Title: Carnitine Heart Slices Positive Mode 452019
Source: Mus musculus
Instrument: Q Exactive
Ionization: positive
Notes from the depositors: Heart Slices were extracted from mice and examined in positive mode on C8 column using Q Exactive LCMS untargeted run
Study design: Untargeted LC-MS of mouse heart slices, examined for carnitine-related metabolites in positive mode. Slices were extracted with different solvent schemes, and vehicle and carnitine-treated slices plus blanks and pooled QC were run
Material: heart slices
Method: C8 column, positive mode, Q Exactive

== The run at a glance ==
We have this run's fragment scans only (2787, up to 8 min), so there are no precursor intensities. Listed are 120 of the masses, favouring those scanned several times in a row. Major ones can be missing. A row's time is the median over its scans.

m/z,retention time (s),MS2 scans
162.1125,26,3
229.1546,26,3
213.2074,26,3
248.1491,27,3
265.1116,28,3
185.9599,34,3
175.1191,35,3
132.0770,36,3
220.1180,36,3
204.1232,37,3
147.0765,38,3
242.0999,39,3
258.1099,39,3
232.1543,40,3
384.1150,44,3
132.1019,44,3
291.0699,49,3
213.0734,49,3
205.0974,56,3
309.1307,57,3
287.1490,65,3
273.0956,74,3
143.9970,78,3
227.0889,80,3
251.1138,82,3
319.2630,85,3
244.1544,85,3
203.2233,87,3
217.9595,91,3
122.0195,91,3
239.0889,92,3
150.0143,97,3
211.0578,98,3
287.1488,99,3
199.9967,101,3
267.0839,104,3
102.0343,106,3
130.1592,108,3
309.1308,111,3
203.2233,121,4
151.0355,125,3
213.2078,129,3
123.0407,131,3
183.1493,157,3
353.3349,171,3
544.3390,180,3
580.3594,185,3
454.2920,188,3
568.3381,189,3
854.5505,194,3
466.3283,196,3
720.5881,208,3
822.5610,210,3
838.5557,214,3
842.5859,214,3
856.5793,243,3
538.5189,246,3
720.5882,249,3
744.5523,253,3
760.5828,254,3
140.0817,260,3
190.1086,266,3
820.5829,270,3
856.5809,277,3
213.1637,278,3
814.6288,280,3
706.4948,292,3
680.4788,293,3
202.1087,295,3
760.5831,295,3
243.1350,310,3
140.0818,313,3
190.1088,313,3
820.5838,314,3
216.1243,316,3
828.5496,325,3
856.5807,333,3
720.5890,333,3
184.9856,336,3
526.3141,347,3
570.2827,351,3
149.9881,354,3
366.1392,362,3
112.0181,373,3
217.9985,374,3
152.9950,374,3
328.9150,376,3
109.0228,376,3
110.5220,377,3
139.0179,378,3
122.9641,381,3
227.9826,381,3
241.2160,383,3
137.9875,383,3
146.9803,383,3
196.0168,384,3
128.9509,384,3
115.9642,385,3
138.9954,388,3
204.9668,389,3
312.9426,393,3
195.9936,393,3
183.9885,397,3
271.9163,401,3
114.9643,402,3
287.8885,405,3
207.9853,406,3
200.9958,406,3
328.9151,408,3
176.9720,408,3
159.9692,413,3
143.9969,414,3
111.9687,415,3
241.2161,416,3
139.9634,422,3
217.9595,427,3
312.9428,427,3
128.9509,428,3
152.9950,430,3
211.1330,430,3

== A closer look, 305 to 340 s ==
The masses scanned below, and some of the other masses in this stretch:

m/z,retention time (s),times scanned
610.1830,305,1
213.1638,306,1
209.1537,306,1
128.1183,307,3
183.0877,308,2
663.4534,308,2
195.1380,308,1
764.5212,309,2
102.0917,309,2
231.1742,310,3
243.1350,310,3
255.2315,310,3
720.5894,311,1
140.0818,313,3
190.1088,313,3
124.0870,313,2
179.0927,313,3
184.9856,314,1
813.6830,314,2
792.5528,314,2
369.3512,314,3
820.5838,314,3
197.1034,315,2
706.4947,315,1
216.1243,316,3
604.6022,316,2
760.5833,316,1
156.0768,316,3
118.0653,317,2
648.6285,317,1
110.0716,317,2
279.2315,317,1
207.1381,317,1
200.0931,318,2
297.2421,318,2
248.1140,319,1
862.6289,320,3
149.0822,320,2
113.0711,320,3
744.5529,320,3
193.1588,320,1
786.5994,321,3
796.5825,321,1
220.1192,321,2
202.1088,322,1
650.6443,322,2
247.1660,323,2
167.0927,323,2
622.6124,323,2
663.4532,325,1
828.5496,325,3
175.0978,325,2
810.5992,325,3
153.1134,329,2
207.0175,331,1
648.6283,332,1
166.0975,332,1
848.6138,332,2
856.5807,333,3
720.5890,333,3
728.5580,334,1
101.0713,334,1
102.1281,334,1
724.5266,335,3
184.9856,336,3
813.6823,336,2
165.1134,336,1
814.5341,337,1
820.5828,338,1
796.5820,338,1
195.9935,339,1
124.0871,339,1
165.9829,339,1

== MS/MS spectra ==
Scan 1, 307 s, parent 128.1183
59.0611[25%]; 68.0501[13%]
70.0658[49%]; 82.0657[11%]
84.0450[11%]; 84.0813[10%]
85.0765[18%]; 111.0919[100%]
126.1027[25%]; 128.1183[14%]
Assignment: Ion formula C6H14N3+; adduct and structure open.
Peak formulas, by exact mass:
- 128.1183: precursor
- 111.0919: C6H11N2+ (loss of NH3)
- 85.0765: C4H9N2+ (loss of C2H5N)
- 84.0813: C5H10N+ (loss of CH4N2)
- 82.0657: C5H8N+ (loss of CH6N2)
- 70.0658: C4H8N+ (loss of C2H6N2)
- 68.0501: C4H6N+ (loss of C2H8N2)
- 59.0611: C2H7N2+ (loss of C4H7N)

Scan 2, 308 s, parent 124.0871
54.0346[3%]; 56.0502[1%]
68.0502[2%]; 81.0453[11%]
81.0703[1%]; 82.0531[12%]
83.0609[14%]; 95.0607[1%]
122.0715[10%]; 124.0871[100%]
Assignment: Ion formula C6H10N3+; adduct and structure open.
Peak formulas, by exact mass:
- 124.0871: precursor
- 95.0607: C5H7N2+ (loss of CH3N)
- 83.0609: C4H7N2+ (loss of C2H3N)
- 81.0453: C4H5N2+ (loss of C2H5N)
- 68.0502: C4H6N+ (loss of C2H4N2)
- 56.0502: C3H6N+ (loss of C3H4N2)
- 54.0346: C3H4N+ (loss of C3H6N2)

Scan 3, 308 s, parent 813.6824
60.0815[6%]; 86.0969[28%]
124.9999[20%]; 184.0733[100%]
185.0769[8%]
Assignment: sphingomyelin; SM 42:2;O2; C47H93N2O6P; [M+H]+.
Peak formulas, by exact mass:
- 184.0733: C5H15NO4P+
- 124.9999: C2H6O4P+
- 86.0969: C5H12N+
- 60.0815: C3H10N+

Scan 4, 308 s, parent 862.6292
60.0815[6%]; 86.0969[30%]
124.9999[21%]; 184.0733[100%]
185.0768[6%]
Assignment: [M+H]+ of PC 42:6, C50H88NO8P (rule-based lipid annotation). Sum composition; the individual chains are not resolved.
Peak formulas, by exact mass:
- 184.0733: C5H15NO4P+
- 124.9999: C2H6O4P+
- 86.0969: C5H12N+
- 60.0815: C3H10N+

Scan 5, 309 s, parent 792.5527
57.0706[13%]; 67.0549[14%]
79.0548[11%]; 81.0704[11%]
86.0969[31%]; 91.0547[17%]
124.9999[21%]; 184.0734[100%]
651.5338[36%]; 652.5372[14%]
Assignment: Tentative composition C45H79NO8P+. Class: Glycerophospholipids.
Peak formulas, by exact mass:
- 184.0734: C5H15NO4P+
- 124.9999: C2H6O4P+
- 91.0547: C7H7+
- 86.0969: C5H12N+
- 81.0704: C6H9+
- 79.0548: C6H7+
- 67.0549: C5H7+
- 57.0706: C4H9+

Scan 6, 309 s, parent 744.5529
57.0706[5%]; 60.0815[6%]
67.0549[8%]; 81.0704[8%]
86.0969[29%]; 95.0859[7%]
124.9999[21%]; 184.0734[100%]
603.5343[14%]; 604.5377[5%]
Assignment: Ion formula C41H79NO8P+; adduct and structure open.
Peak formulas, by exact mass:
- 603.5343: C39H71O4+
- 184.0734: C5H15NO4P+
- 124.9999: C2H6O4P+
- 95.0859: C7H11+
- 86.0969: C5H12N+
- 81.0704: C6H9+
- 67.0549: C5H7+
- 60.0815: C3H10N+
- 57.0706: C4H9+

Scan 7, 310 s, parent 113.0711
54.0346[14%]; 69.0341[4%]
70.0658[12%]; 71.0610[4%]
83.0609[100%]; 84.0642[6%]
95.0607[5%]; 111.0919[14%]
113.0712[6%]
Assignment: Ion formula C5H9N2O+; adduct and structure open.
Peak formulas, by exact mass:
- 113.0712: precursor
- 95.0607: C5H7N2+ (loss of H2O)
- 83.0609: C4H7N2+ (loss of CH2O)
- 71.0610: C3H7N2+ (loss of C2H2O)
- 70.0658: C4H8N+ (loss of HNCO)
- 69.0341: C4H5O+ (loss of CH4N2)
- 54.0346: C3H4N+ (loss of C2H5NO)
Candidates for C5H8N2O [M+H]+, with the chance of each:
- 2H-pyrimidin-1-ylmethanol, OCN1C=CC=NC1 0.23
- N#CCCN1COC1 (in silico) 0.03
- other 0.74

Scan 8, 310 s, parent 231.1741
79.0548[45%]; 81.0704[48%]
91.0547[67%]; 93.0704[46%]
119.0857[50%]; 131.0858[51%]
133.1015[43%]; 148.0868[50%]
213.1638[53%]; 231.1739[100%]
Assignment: Ion formula C16H23O+; adduct and structure open.
Peak formulas, by exact mass:
- 231.1739: precursor
- 213.1638: C16H21+ (loss of H2O)
- 133.1015: C10H13+ (loss of C6H10O)
- 131.0858: C10H11+
- 119.0857: C9H11+
- 93.0704: C7H9+
- 91.0547: C7H7+
- 81.0704: C6H9+
- 79.0548: C6H7+

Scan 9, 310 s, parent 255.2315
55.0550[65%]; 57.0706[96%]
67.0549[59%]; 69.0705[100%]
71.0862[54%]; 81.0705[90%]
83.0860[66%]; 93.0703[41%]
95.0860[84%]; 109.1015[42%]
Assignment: Ion formula C16H31O2+; adduct and structure open. Class: Fatty Acyls.
Peak formulas, by exact mass:
- 109.1015: C8H13+
- 95.0860: C7H11+
- 93.0703: C7H9+
- 83.0860: C6H11+
- 81.0705: C6H9+
- 71.0862: C5H11+
- 69.0705: C5H9+
- 67.0549: C5H7+
- 57.0706: C4H9+
- 55.0550: C4H7+

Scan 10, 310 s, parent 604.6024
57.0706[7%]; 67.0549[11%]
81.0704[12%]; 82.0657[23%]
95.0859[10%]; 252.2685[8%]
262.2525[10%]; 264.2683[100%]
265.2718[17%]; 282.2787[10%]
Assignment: Fragments are those of a ceramide. Mass fits Cer 18:1;O2/22:0, C40H79NO3, as [M+H-H2O]+. Double-bond positions are not determined.
Peak formulas, by exact mass:
- 282.2787: C18H36NO+
- 264.2683: C18H34N+
- 262.2525: C18H32N+
- 252.2685: C17H34N+
- 95.0859: C7H11+
- 82.0657: C5H8N+
- 81.0704: C6H9+
- 67.0549: C5H7+
- 57.0706: C4H9+

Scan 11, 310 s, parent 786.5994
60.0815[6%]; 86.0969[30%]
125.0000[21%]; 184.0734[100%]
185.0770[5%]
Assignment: Lipid: PC 36:2 (C44H84NO8P, [M+H]+).
Peak formulas, by exact mass:
- 184.0734: C5H15NO4P+
- 125.0000: C2H6O4P+
- 86.0969: C5H12N+
- 60.0815: C3H10N+

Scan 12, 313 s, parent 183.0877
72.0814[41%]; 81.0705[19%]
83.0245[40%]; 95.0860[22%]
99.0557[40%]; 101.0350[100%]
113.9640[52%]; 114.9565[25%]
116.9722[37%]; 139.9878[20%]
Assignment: By mass alone: 101.0350 C3H5N2O2+, 99.0557 C4H7N2O+, 83.0245 C3H3N2O+, 72.0814 C4H10N+. No confident formula. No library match.

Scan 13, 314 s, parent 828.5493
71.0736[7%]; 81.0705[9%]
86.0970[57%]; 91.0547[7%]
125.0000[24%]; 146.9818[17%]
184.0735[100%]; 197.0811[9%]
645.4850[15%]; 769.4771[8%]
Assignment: Tentative composition C46H80NNaO8P+. Class: Glycerophospholipids.
Peak formulas, by exact mass:
- 769.4771: C43H71NaO8P+ (loss of C3H9N)
- 197.0811: C10H13O4+
- 146.9818: C2H5NaO4P+
- 91.0547: C7H7+
- 86.0970: C5H12N+
- 81.0705: C6H9+

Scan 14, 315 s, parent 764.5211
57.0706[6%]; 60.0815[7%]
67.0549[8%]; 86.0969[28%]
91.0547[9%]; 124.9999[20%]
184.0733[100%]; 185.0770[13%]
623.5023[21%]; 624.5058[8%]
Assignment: Tentative composition C43H75NO8P+.
Peak formulas, by exact mass:
- 184.0733: C5H15NO4P+
- 124.9999: C2H6O4P+
- 91.0547: C7H7+
- 86.0969: C5H12N+
- 67.0549: C5H7+
- 60.0815: C3H10N+
- 57.0706: C4H9+

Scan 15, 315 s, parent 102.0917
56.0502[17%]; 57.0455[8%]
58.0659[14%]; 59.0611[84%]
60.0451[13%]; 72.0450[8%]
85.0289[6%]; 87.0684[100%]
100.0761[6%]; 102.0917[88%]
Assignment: Tentative composition C5H12NO+.
Peak formulas, by exact mass:
- 102.0917: precursor
- 72.0450: C3H6NO+ (loss of C2H6)
- 60.0451: C2H6NO+ (loss of C3H6)
- 58.0659: C3H8N+ (loss of C2H4O)
- 56.0502: C3H6N+ (loss of C2H6O)

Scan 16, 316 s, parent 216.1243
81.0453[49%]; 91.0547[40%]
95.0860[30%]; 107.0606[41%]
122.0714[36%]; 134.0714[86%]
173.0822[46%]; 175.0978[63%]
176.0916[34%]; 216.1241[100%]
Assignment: Ion formula C11H14N5+; adduct and structure open. A better scan would help confirm this.
Peak formulas, by exact mass:
- 216.1241: precursor
- 175.0978: C9H11N4+ (loss of C2H3N)
- 173.0822: C9H9N4+ (loss of C2H5N)
- 134.0714: C7H8N3+ (loss of C4H6N2)
- 122.0714: C6H8N3+ (loss of C5H6N2)
- 107.0606: C6H7N2+
- 95.0860: C7H11+
- 91.0547: C7H7+
- 81.0453: C4H5N2+

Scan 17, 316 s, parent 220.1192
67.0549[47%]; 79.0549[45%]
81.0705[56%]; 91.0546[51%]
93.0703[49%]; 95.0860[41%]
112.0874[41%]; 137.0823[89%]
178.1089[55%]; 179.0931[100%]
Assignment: Tentative composition C10H14N5O+. A better scan would help confirm this.
Peak formulas, by exact mass:
- 179.0931: C8H11N4O+ (loss of C2H3N)
- 178.1089: C8H12N5+ (loss of C2H2O)
- 137.0823: C6H9N4+ (loss of C4H5NO)
- 112.0874: C5H10N3+
- 95.0860: C7H11+
- 93.0703: C7H9+
- 91.0546: C7H7+
- 81.0705: C6H9+
- 79.0549: C6H7+
- 67.0549: C5H7+

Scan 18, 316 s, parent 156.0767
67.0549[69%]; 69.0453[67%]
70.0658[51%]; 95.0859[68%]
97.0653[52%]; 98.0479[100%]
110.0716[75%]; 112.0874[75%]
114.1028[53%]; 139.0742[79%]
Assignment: Likely formula C6H9N3O2 ([M+H]+, ion C6H10N3O2+).
Peak formulas, by exact mass:
- 139.0742: C6H9N3O+•
- 112.0874: C5H10N3+ (loss of CO2)
- 110.0716: C5H8N3+ (loss of CH2O2)
- 70.0658: C4H8N+ (loss of C2H2N2O2)
- 69.0453: C3H5N2+ (loss of C3H5NO2)
- 67.0549: C5H7+ (loss of CH3N3O2)
Candidates for C6H9N3O2 [M+H]+, with the chance of each:
- histidine, NC(Cc1c[nH]cn1)C(=O)O 0.07
- 3-[2-(ethylideneamino)ethyl]-4H-1,2,4-oxadiazol-5-one, CC=NCCc1noc(=O)[nH]1 0.03
- other 0.90

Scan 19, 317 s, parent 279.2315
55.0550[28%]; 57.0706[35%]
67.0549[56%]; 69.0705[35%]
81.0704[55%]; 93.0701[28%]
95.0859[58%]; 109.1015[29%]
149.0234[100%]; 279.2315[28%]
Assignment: Ion formula C18H31O2+; adduct and structure open. Class: Fatty Acyls.
Peak formulas, by exact mass:
- 279.2315: precursor
- 109.1015: C8H13+
- 95.0859: C7H11+
- 93.0701: C7H9+
- 81.0704: C6H9+
- 69.0705: C5H9+
- 67.0549: C5H7+
- 57.0706: C4H9+
- 55.0550: C4H7+

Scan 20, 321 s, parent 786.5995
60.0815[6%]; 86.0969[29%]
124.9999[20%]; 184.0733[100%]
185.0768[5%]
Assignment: [M+H]+ of PC 36:2, C44H84NO8P (rule-based lipid annotation). Sum composition; the individual chains are not resolved.
Peak formulas, by exact mass:
- 184.0733: C5H15NO4P+
- 124.9999: C2H6O4P+
- 86.0969: C5H12N+
- 60.0815: C3H10N+

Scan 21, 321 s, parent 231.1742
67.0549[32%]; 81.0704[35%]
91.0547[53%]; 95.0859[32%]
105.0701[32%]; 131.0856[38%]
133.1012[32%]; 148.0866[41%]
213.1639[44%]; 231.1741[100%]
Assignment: Ion formula C16H23O+; adduct and structure open.
Peak formulas, by exact mass:
- 231.1741: precursor
- 213.1639: C16H21+ (loss of H2O)
- 133.1012: C10H13+ (loss of C6H10O)
- 131.0856: C10H11+
- 105.0701: C8H9+
- 95.0859: C7H11+
- 91.0547: C7H7+
- 81.0704: C6H9+
- 67.0549: C5H7+

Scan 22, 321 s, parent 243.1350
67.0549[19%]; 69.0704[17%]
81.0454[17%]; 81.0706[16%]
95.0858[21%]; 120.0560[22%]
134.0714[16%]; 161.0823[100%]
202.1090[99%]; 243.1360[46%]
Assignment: Ion formula C12H15N6+; adduct and structure open. This ion alone may not settle the call.
Peak formulas, by exact mass:
- 243.1360: precursor
- 202.1090: C10H12N5+ (loss of C2H3N)
- 161.0823: C8H9N4+ (loss of C4H6N2)
- 134.0714: C7H8N3+
- 120.0560: C6H6N3+
- 95.0858: C7H11+
- 81.0706: C6H9+
- 81.0454: C4H5N2+
- 69.0704: C5H9+
- 67.0549: C5H7+

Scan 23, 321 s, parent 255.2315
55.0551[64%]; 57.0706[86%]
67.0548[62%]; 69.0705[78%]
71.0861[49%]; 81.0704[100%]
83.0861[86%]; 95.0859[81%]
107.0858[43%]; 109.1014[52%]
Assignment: Ion formula C16H31O2+; adduct and structure open. Class: Fatty Acyls.
Peak formulas, by exact mass:
- 109.1014: C8H13+
- 107.0858: C8H11+
- 95.0859: C7H11+
- 83.0861: C6H11+
- 81.0704: C6H9+
- 71.0861: C5H11+
- 69.0705: C5H9+
- 67.0548: C5H7+
- 57.0706: C4H9+
- 55.0551: C4H7+

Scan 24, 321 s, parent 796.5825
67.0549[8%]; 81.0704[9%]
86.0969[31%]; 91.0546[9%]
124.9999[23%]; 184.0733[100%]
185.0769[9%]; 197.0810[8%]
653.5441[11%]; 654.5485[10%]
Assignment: Ion formula C45H83NO8P+; adduct and structure open. Class: Glycerophospholipids.
Peak formulas, by exact mass:
- 197.0810: C10H13O4+
- 184.0733: C5H15NO4P+
- 124.9999: C2H6O4P+
- 91.0546: C7H7+
- 86.0969: C5H12N+
- 81.0704: C6H9+
- 67.0549: C5H7+

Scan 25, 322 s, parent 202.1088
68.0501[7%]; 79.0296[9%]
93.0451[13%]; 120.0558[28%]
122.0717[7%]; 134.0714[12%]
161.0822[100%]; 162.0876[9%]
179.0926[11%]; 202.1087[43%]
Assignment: Ion formula C10H12N5+; adduct and structure open.
Peak formulas, by exact mass:
- 202.1087: precursor
- 161.0822: C8H9N4+ (loss of C2H3N)
- 134.0714: C7H8N3+ (loss of C3H4N2)
- 122.0717: C6H8N3+ (loss of C4H4N2)
- 120.0558: C6H6N3+ (loss of C4H6N2)
- 93.0451: C5H5N2+
- 79.0296: C4H3N2+
- 68.0501: C4H6N+

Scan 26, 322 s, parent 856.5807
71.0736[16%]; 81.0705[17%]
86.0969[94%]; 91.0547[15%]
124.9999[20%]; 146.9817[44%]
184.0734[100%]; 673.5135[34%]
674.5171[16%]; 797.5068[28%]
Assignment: Ion formula C48H84NNaO8P+; adduct and structure open. Class: Glycerophospholipids.
Peak formulas, by exact mass:
- 146.9817: C2H5NaO4P+
- 91.0547: C7H7+
- 86.0969: C5H12N+
- 81.0705: C6H9+

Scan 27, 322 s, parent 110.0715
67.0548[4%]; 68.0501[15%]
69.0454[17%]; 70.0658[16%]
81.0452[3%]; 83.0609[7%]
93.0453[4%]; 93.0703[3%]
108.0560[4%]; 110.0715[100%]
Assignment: Ion formula C5H8N3+; adduct and structure open.
Peak formulas, by exact mass:
- 110.0715: precursor
- 93.0453: C5H5N2+ (loss of NH3)
- 83.0609: C4H7N2+ (loss of HCN)
- 81.0452: C4H5N2+ (loss of CH3N)
- 70.0658: C4H8N+ (loss of CN2)
- 69.0454: C3H5N2+ (loss of C2H3N)
- 68.0501: C4H6N+ (loss of CH2N2)

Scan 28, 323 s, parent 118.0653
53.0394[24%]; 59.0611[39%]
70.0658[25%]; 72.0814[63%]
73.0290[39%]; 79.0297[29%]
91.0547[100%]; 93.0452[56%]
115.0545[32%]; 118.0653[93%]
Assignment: Ion formula C8H8N+; adduct and structure open. A better scan would help confirm this.

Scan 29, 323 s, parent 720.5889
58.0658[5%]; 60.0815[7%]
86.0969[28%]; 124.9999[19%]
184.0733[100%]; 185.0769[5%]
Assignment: Lipid: PC O-32:0 (C40H82NO7P, [M+H]+).
Peak formulas, by exact mass:
- 184.0733: C5H15NO4P+
- 124.9999: C2H6O4P+
- 86.0969: C5H12N+
- 60.0815: C3H10N+
- 58.0658: C3H8N+

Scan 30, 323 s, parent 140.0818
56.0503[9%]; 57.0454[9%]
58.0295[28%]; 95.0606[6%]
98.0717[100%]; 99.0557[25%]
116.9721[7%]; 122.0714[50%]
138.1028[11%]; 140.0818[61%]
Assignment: Likely formula C6H9N3O ([M+H]+, ion C6H10N3O+).
Peak formulas, by exact mass:
- 140.0818: precursor
- 122.0714: C6H8N3+ (loss of H2O)
- 99.0557: C4H7N2O+ (loss of C2H3N)
- 98.0717: C4H8N3+ (loss of C2H2O)
- 95.0606: C5H7N2+ (loss of CH3NO)
- 58.0295: C2H4NO+ (loss of C4H6N2)
- 57.0454: C2H5N2+ (loss of C4H5NO)
- 56.0503: C3H6N+ (loss of C3H4N2O)

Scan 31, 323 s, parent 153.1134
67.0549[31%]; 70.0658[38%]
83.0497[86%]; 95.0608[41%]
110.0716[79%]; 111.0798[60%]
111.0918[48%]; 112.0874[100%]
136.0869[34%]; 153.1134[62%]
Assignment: Ion formula C7H13N4+; adduct and structure open.
Peak formulas, by exact mass:
- 153.1134: precursor
- 136.0869: C7H10N3+ (loss of NH3)
- 112.0874: C5H10N3+ (loss of C2H3N)
- 111.0918: C6H11N2+ (loss of CH2N2)
- 110.0716: C5H8N3+ (loss of C2H5N)
- 95.0608: C5H7N2+ (loss of C2H6N2)
- 70.0658: C4H8N+ (loss of C3H5N3)
- 67.0549: C5H7+ (loss of C2H6N4)

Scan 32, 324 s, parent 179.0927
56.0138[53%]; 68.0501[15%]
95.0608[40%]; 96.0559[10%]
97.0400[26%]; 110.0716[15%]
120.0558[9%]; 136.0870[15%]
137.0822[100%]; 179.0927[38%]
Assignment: Ion formula C8H11N4O+; adduct and structure open.
Peak formulas, by exact mass:
- 179.0927: precursor
- 137.0822: C6H9N4+ (loss of C2H2O)
- 136.0870: C7H10N3+ (loss of HNCO)
- 120.0558: C6H6N3+ (loss of C2H5NO)
- 110.0716: C5H8N3+ (loss of C3H3NO)
- 97.0400: C4H5N2O+ (loss of C4H6N2)
- 96.0559: C4H6N3+ (loss of C4H5NO)
- 95.0608: C5H7N2+ (loss of C3H4N2O)
- 68.0501: C4H6N+
- 56.0138: C2H2NO+

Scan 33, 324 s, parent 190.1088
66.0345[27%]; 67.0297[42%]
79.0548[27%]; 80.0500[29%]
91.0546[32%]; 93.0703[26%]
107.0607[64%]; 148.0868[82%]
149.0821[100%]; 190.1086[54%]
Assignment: Ion formula C9H12N5+; adduct and structure open.
Peak formulas, by exact mass:
- 190.1086: precursor
- 149.0821: C7H9N4+ (loss of C2H3N)
- 148.0868: C8H10N3+ (loss of CH2N2)
- 107.0607: C6H7N2+ (loss of C3H5N3)
- 80.0500: C5H6N+
- 79.0548: C6H7+
- 67.0297: C3H3N2+
- 66.0345: C4H4N+

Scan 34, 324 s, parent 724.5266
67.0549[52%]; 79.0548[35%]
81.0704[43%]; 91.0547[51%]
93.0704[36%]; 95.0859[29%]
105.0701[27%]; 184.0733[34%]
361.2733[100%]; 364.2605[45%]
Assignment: Ion formula C41H75NO7P+; adduct and structure open. Class: Glycerophospholipids.
Peak formulas, by exact mass:
- 364.2605: C18H39NO4P+
- 361.2733: C23H37O3+
- 184.0733: C5H15NO4P+
- 105.0701: C8H9+
- 95.0859: C7H11+
- 93.0704: C7H9+
- 91.0547: C7H7+
- 81.0704: C6H9+
- 79.0548: C6H7+
- 67.0549: C5H7+

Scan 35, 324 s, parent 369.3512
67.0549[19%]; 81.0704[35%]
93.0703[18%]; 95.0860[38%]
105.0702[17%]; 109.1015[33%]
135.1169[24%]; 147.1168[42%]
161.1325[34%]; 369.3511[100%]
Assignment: Ion formula C27H45+; adduct and structure open. Class: Steroids and steroid derivatives.
Peak formulas, by exact mass:
- 369.3511: precursor
- 161.1325: C12H17+
- 147.1168: C11H15+
- 135.1169: C10H15+
- 109.1015: C8H13+
- 105.0702: C8H9+
- 95.0860: C7H11+
- 93.0703: C7H9+
- 81.0704: C6H9+
- 67.0549: C5H7+

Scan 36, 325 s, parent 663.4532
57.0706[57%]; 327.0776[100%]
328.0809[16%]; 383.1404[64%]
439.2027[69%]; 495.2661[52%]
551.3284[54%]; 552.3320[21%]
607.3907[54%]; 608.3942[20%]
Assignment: Tentative: Tris(2,4-di-tert-butylphenyl)phosphate (C42H63O4P, [M+H]+), CC(C)(C)c1ccc(OP(=O)(Oc2ccc(C(C)(C)C)cc2C(C)(C)C)Oc2ccc(C(C)(C)C)cc2C(C)(C)C)c(C(C)(C)C)c1, or a close isomer. Class: Organic acids and derivatives / Organic phosphoric acids and derivatives.
Peak formulas, by exact mass:
- 607.3907: C38H56O4P+ (loss of C4H8)
- 551.3284: C34H48O4P+
- 495.2661: C30H40O4P+
- 439.2027: C26H32O4P+
- 383.1404: C22H24O4P+
- 327.0776: C18H16O4P+

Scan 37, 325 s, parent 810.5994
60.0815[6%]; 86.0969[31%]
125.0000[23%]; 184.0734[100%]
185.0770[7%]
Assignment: Lipid: PC 38:4 (C46H84NO8P, [M+H]+). Only the total of carbons and double bonds is known.
Peak formulas, by exact mass:
- 184.0734: C5H15NO4P+
- 125.0000: C2H6O4P+
- 86.0969: C5H12N+
- 60.0815: C3H10N+

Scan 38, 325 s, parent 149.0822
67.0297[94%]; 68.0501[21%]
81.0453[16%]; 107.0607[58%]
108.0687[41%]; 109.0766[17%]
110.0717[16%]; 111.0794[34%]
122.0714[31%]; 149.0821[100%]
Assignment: Ion formula C7H9N4+; adduct and structure open.
Peak formulas, by exact mass:
- 122.0714: C6H8N3+ (loss of HCN)
- 110.0717: C5H8N3+ (loss of C2HN)
- 109.0766: C6H9N2+ (loss of CN2)
- 108.0687: C6H8N2+•
- 107.0607: C6H7N2+ (loss of CH2N2)
- 81.0453: C4H5N2+ (loss of C3H4N2)
- 68.0501: C4H6N+ (loss of C3H3N3)
- 67.0297: C3H3N2+ (loss of C4H6N2)

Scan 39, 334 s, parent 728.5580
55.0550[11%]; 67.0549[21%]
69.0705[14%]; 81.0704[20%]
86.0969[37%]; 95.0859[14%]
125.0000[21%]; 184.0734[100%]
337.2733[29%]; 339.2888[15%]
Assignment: Tentative composition C41H79NO7P+.
Peak formulas, by exact mass:
- 339.2888: C21H39O3+
- 337.2733: C21H37O3+
- 184.0734: C5H15NO4P+
- 125.0000: C2H6O4P+
- 95.0859: C7H11+
- 86.0969: C5H12N+
- 81.0704: C6H9+
- 69.0705: C5H9+
- 67.0549: C5H7+
- 55.0550: C4H7+

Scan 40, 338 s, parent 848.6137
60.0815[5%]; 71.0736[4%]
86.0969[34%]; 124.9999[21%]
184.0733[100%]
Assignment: Likely formula C49H86NO8P ([M+H]+, ion C49H87NO8P+). Class: Glycerophospholipids.
Peak formulas, by exact mass:
- 184.0733: C5H15NO4P+
- 124.9999: C2H6O4P+
- 86.0969: C5H12N+
- 60.0815: C3H10N+

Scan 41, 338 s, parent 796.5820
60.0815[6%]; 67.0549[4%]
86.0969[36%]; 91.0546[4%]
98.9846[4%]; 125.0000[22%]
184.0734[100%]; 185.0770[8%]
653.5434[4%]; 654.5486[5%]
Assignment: Tentative composition C45H83NO8P+.
Peak formulas, by exact mass:
- 654.5486: C42H72NO4+
- 184.0734: C5H15NO4P+
- 125.0000: C2H6O4P+
- 98.9846: H4O4P+
- 91.0546: C7H7+
- 86.0969: C5H12N+
- 67.0549: C5H7+
- 60.0815: C3H10N+

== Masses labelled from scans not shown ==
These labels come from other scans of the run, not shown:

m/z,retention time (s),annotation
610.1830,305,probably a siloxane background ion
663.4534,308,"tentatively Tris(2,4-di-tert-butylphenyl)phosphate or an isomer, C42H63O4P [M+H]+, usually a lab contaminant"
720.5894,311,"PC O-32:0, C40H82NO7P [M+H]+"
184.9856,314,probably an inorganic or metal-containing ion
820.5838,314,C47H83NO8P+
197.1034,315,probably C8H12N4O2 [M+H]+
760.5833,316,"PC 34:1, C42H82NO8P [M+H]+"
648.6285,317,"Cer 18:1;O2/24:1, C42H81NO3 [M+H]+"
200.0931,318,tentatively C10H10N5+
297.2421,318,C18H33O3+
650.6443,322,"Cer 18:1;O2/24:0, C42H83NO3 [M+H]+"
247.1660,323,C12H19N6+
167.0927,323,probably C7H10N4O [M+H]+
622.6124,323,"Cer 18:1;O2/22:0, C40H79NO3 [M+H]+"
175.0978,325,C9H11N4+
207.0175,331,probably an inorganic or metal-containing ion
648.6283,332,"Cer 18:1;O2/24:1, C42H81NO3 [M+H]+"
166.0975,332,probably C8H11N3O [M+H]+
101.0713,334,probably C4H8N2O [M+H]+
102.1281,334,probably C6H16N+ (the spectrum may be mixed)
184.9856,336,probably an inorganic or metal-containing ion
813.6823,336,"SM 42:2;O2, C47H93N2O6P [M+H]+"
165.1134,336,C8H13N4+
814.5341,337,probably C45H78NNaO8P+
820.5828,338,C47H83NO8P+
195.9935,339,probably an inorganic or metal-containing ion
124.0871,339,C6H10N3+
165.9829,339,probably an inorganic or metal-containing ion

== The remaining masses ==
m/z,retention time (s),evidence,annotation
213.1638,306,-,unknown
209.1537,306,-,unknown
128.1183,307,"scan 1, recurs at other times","C6H14N3+ (perhaps background, or a peak's tail)"
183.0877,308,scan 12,unknown
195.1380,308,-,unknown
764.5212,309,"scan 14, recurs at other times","tentatively C43H75NO8P+ (perhaps background, or a peak's tail)"
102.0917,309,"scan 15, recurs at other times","tentatively C5H12NO+ (perhaps background, or a peak's tail)"
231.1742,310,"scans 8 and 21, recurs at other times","C16H23O+ (perhaps background, or a peak's tail)"
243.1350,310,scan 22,probably C12H15N6+
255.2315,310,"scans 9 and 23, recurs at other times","C16H31O2+ (perhaps background, or a peak's tail)"
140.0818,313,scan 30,probably C6H9N3O [M+H]+
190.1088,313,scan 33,C9H12N5+
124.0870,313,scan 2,C6H10N3+
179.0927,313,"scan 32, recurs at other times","C8H11N4O+ (perhaps background, or a peak's tail)"
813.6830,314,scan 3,"SM 42:2;O2, C47H93N2O6P [M+H]+"
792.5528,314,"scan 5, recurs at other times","tentatively C45H79NO8P+ (perhaps background, or a peak's tail)"
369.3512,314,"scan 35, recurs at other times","C27H45+ (perhaps background, or a peak's tail)"
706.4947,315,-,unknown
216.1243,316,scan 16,probably C11H14N5+
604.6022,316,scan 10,"Cer 18:1;O2/22:0, C40H79NO3 [M+H-H2O]+"
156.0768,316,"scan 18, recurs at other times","probably C6H9N3O2 [M+H]+ (perhaps background, or a peak's tail)"
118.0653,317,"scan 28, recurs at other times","probably C8H8N+ (perhaps background, or a peak's tail)"
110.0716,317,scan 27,C5H8N3+
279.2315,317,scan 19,C18H31O2+
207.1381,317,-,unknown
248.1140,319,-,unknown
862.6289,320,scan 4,"PC 42:6, C50H88NO8P [M+H]+"
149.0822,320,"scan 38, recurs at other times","C7H9N4+ (perhaps background, or a peak's tail)"
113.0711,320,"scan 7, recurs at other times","C5H9N2O+ (perhaps background, or a peak's tail)"
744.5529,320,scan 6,C41H79NO8P+
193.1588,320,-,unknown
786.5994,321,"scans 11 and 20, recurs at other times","PC 36:2, C44H84NO8P [M+H]+ (perhaps background, or a peak's tail)"
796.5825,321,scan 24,C45H83NO8P+
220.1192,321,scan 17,tentatively C10H14N5O+
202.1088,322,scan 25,C10H12N5+
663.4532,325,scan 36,"tentatively Tris(2,4-di-tert-butylphenyl)phosphate or an isomer, C42H63O4P [M+H]+, usually a lab contaminant"
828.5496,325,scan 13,tentatively C46H80NNaO8P+
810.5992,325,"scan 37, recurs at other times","PC 38:4, C46H84NO8P [M+H]+ (perhaps background, or a peak's tail)"
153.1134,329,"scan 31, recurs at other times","C7H13N4+ (perhaps background, or a peak's tail)"
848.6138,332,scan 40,probably C49H86NO8P [M+H]+
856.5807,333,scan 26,C48H84NNaO8P+
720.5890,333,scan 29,"PC O-32:0, C40H82NO7P [M+H]+"
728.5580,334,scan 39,tentatively C41H79NO7P+
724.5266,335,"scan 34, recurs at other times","C41H75NO7P+ (perhaps background, or a peak's tail)"
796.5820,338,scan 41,tentatively C45H83NO8P+